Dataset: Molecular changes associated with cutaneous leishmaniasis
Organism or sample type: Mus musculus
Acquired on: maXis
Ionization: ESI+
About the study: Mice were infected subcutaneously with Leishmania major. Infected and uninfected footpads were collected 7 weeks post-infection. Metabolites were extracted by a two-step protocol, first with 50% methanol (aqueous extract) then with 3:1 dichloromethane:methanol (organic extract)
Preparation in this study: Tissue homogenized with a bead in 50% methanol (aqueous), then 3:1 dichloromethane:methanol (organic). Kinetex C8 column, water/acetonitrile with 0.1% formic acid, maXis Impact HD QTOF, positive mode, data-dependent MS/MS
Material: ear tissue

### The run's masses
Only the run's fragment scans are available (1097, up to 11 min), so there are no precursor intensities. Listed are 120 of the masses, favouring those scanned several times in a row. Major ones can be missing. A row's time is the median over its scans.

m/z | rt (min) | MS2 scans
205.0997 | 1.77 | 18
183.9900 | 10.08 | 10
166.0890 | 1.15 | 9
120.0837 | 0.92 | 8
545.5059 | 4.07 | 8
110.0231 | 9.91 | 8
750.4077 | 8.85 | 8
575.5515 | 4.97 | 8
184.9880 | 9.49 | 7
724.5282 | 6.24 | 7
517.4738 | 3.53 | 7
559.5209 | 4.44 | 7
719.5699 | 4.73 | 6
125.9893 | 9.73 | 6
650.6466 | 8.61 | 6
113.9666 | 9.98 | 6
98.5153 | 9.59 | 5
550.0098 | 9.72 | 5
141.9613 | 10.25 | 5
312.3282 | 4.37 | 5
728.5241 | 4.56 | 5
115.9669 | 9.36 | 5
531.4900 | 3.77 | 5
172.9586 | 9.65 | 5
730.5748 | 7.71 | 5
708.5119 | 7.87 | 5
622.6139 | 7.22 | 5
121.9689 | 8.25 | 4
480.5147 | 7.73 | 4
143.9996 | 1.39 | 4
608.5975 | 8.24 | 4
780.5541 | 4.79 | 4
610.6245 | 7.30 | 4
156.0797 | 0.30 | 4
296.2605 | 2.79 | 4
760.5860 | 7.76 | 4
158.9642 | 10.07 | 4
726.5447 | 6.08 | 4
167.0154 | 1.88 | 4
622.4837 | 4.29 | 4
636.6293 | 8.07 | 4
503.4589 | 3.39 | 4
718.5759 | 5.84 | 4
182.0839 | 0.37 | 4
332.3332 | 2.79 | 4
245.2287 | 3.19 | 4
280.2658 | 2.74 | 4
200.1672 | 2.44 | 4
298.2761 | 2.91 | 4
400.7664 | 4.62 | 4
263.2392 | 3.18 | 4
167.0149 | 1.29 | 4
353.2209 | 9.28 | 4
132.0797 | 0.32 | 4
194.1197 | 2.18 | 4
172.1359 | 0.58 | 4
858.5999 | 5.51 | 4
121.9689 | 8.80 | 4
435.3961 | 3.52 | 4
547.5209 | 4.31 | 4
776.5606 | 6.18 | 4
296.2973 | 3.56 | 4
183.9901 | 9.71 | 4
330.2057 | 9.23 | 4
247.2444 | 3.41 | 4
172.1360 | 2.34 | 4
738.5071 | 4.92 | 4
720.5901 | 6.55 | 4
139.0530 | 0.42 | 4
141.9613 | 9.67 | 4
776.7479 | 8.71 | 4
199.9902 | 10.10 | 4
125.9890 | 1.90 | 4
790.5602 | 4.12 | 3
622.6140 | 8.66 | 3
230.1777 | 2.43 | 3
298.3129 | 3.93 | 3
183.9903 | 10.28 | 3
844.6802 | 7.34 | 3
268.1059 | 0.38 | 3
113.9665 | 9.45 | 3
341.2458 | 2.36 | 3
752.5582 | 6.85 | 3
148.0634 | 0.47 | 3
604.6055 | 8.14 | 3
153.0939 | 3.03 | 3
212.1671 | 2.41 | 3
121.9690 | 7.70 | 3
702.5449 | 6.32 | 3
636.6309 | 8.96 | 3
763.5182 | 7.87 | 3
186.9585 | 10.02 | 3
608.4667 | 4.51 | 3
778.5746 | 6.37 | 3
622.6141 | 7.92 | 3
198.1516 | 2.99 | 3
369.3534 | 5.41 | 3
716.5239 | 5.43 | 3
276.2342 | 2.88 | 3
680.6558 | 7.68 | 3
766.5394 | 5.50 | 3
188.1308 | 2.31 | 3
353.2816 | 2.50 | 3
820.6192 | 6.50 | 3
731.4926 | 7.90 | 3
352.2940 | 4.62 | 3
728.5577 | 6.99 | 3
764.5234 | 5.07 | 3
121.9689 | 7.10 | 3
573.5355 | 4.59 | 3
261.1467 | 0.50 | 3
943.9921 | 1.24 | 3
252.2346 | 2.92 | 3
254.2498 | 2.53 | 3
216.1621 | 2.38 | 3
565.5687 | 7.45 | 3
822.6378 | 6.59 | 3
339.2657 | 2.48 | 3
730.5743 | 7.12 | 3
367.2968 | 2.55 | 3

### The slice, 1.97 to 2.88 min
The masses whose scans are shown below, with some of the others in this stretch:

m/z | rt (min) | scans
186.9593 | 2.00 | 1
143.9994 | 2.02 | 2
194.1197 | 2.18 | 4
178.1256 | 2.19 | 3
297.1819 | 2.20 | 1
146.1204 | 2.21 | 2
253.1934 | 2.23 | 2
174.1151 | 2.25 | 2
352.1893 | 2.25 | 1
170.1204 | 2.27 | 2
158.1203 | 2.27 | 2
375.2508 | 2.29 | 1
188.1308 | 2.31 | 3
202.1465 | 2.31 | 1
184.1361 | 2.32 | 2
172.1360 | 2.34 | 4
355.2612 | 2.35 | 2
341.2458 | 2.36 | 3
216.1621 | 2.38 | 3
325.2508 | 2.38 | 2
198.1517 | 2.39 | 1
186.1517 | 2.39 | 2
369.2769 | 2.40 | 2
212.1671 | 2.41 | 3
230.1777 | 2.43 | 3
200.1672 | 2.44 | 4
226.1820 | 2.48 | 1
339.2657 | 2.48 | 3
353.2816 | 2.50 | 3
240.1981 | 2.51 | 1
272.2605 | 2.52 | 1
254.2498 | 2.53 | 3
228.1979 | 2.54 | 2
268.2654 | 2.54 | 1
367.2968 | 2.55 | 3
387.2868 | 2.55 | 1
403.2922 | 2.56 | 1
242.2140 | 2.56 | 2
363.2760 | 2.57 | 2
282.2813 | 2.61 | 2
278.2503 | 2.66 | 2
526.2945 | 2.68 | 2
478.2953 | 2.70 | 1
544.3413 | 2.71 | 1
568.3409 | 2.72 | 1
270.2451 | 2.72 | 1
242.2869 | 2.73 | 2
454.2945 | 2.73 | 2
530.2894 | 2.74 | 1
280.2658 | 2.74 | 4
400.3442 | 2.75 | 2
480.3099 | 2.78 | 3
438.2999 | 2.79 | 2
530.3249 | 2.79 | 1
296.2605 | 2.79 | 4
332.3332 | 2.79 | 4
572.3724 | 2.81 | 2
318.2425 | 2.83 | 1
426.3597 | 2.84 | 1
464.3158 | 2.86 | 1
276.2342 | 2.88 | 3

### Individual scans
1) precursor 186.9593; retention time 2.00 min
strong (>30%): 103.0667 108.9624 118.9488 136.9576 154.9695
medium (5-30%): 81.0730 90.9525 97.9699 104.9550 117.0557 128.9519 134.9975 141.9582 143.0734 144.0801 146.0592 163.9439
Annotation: Reads as inorganic or metal-containing ion. A better scan would help confirm this.

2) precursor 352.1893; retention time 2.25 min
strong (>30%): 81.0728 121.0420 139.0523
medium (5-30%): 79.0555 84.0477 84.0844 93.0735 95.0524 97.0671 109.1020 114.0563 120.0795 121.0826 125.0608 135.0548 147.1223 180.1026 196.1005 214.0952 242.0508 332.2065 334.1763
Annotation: Fragments with one fitting formula: 125.0608 C7H9O2+, 114.0563 C5H8NO2+, 109.1020 C8H13+, 79.0555 C6H7+.

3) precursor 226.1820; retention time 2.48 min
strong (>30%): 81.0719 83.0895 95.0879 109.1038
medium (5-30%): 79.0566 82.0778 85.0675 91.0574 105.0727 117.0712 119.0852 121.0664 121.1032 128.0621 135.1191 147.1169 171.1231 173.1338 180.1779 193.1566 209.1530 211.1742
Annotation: Ion formula C13H24NO2+; adduct and structure open. A better scan would help confirm this. Some main peaks are unassigned, so the spectrum may be mixed.

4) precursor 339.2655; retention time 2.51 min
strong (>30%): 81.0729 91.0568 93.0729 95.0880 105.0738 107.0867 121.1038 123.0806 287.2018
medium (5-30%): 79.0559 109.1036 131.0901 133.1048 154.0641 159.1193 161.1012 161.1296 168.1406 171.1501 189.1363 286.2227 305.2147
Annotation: Fragments with one fitting formula: 107.0867 C8H11+.

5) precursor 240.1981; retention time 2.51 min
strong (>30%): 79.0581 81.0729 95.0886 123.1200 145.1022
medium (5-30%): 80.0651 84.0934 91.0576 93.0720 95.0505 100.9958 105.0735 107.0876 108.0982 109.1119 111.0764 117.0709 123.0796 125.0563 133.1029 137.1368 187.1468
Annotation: Fragments with one fitting formula: 95.0505 C6H7O+.

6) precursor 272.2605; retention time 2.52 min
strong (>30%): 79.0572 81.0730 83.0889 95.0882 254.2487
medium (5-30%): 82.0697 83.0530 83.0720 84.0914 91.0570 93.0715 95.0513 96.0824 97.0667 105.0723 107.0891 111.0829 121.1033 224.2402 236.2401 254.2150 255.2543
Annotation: Ion formula probably C16H34NO2+. A better scan would help confirm this. Some main peaks are unassigned, so the spectrum may be mixed.

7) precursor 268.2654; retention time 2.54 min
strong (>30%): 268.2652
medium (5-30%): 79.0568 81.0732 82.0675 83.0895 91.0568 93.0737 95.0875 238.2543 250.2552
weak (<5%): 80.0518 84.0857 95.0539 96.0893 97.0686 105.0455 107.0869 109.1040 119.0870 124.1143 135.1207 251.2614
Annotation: Neutral losses: H2O to 250.2552, CH2O to 238.2543.

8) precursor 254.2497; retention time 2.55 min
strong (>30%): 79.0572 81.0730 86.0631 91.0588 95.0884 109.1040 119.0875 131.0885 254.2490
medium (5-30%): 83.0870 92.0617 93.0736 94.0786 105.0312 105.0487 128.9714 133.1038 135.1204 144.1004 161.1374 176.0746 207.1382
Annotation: No annotation.

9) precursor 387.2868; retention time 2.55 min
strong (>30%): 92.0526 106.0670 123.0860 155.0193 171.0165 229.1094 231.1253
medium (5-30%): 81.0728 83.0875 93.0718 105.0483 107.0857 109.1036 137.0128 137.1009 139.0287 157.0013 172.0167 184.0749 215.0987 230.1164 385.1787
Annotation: Fragments with one fitting formula: 107.0857 C8H11+.

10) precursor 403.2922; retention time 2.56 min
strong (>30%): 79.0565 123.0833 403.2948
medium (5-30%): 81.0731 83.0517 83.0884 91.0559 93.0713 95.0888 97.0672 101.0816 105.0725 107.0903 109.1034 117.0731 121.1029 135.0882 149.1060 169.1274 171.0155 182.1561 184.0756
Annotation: Ion formula probably C22H40N2NaO3+. This ion alone may not settle the call. Some main peaks are unassigned, so the spectrum may be mixed.

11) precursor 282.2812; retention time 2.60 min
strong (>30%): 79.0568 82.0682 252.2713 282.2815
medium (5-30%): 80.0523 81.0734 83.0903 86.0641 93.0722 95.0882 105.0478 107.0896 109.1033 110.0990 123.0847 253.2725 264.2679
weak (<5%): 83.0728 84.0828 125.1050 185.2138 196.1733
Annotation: Ion formula probably C18H36NO+. Some main peaks are unassigned, so the spectrum may be mixed.

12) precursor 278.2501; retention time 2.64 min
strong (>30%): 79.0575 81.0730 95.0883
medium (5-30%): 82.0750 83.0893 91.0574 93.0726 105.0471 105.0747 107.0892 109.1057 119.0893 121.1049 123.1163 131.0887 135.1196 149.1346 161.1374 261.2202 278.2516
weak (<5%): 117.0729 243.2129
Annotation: Ion formula C18H32NO+; adduct and structure open. Some main peaks are unassigned, so the spectrum may be mixed.

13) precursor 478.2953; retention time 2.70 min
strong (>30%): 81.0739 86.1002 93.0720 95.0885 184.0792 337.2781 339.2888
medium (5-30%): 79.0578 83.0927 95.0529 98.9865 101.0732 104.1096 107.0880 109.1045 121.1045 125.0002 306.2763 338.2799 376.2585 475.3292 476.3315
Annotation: Ion formula probably C23H45NO7P+. Some main peaks are unassigned, so the spectrum may be mixed.

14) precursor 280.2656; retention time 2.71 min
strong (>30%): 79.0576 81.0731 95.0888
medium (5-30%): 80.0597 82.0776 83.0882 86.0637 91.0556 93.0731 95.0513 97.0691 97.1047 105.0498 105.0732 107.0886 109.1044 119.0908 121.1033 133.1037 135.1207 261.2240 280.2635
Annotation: Ion formula probably C18H34NO+. A better scan would help confirm this. Some main peaks are unassigned, so the spectrum may be mixed.

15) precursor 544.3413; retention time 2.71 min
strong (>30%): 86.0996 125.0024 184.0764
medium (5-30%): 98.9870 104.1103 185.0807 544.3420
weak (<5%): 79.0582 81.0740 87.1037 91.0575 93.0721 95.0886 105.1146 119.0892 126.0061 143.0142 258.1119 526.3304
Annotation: Tentatively the lipid LPC 20:4 (C28H50NO7P, [M+H]+).
Peak formulas, by exact mass:
  184.0764 = C12H10NO+

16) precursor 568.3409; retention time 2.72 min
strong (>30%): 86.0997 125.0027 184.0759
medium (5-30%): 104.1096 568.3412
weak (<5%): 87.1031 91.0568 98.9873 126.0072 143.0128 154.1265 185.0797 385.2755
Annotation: Tentatively the lipid LPC 22:6 (C30H50NO7P, [M+H]+).
Peak formulas, by exact mass:
  184.0759 = C12H10NO+
  568.3412 = C30H51NO7P+ (precursor)

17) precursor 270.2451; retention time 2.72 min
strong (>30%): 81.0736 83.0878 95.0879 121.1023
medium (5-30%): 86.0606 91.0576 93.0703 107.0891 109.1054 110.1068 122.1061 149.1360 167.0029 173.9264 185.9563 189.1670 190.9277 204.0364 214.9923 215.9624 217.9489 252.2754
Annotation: Ion formula probably C16H32NO2+. A better scan would help confirm this. Some main peaks are unassigned, so the spectrum may be mixed.

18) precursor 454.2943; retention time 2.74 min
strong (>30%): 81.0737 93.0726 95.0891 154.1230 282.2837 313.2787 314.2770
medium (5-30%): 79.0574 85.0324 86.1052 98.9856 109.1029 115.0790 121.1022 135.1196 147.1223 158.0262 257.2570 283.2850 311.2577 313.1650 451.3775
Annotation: Ion formula probably C21H45NO7P+. Some main peaks are unassigned, so the spectrum may be mixed.

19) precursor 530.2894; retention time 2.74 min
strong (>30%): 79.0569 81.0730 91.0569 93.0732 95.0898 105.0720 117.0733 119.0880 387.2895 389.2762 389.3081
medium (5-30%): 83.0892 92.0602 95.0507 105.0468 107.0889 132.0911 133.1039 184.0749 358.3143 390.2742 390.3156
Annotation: Ion formula C26H45NO8P+; adduct and structure open. Some main peaks are unassigned, so the spectrum may be mixed.

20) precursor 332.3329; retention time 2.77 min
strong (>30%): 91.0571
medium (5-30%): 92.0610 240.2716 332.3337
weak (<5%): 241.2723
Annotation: Ion formula probably C23H42N+. A better scan would help confirm this. Some main peaks are unassigned, so the spectrum may be mixed.

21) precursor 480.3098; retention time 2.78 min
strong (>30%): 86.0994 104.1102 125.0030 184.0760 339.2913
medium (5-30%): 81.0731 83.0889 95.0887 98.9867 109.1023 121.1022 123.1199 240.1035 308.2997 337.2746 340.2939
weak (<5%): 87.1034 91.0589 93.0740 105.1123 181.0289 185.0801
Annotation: Ion formula C23H47NO7P+; adduct and structure open. Class: Glycerophospholipids. A better scan would help confirm this.
Peak formulas, by exact mass:
  109.1023 = C8H13+
  121.1022 = C9H13+
  184.0760 = C12H10NO+
  337.2746 = C21H37O3+
  339.2913 = C21H39O3+ (C2H8NO4P lost)

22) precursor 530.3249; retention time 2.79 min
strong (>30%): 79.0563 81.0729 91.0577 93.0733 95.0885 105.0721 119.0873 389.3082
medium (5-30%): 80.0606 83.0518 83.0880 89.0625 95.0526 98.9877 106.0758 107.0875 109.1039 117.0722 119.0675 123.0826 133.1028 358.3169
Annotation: Ion formula probably C27H49NO7P+. A better scan would help confirm this. Some main peaks are unassigned, so the spectrum may be mixed.

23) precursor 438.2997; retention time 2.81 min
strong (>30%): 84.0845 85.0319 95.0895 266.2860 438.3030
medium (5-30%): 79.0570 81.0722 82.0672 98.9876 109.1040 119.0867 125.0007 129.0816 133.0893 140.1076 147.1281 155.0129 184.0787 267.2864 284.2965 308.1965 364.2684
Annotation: Tentatively the lipid LPE O-16:1 (C21H44NO6P, [M+H]+).

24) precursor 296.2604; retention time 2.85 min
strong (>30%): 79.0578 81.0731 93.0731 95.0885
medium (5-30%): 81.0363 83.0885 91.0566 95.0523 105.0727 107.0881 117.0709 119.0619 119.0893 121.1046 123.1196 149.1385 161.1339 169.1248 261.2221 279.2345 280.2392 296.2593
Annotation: Ion formula probably C18H34NO2+. A better scan would help confirm this. Some main peaks are unassigned, so the spectrum may be mixed.

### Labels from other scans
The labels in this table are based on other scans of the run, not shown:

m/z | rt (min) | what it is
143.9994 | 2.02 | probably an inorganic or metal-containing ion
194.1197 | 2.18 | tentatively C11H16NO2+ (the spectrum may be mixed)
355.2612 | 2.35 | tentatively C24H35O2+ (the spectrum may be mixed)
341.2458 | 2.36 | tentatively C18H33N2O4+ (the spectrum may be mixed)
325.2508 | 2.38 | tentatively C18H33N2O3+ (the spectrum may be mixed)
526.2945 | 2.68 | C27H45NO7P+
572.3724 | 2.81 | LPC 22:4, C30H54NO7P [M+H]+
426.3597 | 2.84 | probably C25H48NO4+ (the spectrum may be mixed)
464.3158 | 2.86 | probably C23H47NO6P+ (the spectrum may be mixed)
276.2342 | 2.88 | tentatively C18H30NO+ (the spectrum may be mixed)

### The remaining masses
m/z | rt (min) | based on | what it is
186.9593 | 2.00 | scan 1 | probably an inorganic or metal-containing ion
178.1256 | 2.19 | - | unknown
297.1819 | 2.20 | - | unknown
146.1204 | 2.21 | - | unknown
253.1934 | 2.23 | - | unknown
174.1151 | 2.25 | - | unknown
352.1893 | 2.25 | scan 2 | unknown
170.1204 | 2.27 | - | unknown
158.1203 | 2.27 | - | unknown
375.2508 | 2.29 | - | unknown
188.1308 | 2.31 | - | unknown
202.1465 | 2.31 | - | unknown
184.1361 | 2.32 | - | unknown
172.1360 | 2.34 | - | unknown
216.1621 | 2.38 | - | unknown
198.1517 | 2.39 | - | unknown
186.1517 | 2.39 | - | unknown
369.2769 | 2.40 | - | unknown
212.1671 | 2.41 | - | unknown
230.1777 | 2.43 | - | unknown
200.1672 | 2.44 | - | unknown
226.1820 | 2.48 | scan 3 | probably C13H24NO2+ (the spectrum may be mixed)
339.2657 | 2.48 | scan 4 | unknown
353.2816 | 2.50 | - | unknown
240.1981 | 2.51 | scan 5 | unknown
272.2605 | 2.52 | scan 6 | tentatively C16H34NO2+ (the spectrum may be mixed)
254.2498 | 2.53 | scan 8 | unknown
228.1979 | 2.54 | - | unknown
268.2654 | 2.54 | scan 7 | unknown
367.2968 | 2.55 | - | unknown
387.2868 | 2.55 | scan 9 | unknown
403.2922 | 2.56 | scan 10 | tentatively C22H40N2NaO3+ (the spectrum may be mixed)
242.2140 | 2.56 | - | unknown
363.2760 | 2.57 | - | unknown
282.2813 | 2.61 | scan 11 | tentatively C18H36NO+ (the spectrum may be mixed)
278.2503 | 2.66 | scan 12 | probably C18H32NO+ (the spectrum may be mixed)
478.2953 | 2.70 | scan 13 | tentatively C23H45NO7P+ (the spectrum may be mixed)
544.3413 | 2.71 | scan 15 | tentatively LPC 20:4, C28H50NO7P [M+H]+
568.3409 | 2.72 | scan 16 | tentatively LPC 22:6, C30H50NO7P [M+H]+
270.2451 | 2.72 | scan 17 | tentatively C16H32NO2+ (the spectrum may be mixed)
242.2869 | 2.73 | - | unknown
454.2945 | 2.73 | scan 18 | tentatively C21H45NO7P+ (the spectrum may be mixed)
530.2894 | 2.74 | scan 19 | probably C26H45NO8P+ (the spectrum may be mixed)
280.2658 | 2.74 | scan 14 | tentatively C18H34NO+ (the spectrum may be mixed)
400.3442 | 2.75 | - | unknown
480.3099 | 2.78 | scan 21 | probably C23H47NO7P+
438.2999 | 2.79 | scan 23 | tentatively LPE O-16:1, C21H44NO6P [M+H]+
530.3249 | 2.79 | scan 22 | tentatively C27H49NO7P+ (the spectrum may be mixed)
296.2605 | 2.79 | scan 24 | tentatively C18H34NO2+ (the spectrum may be mixed)
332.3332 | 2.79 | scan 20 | tentatively C23H42N+ (the spectrum may be mixed)
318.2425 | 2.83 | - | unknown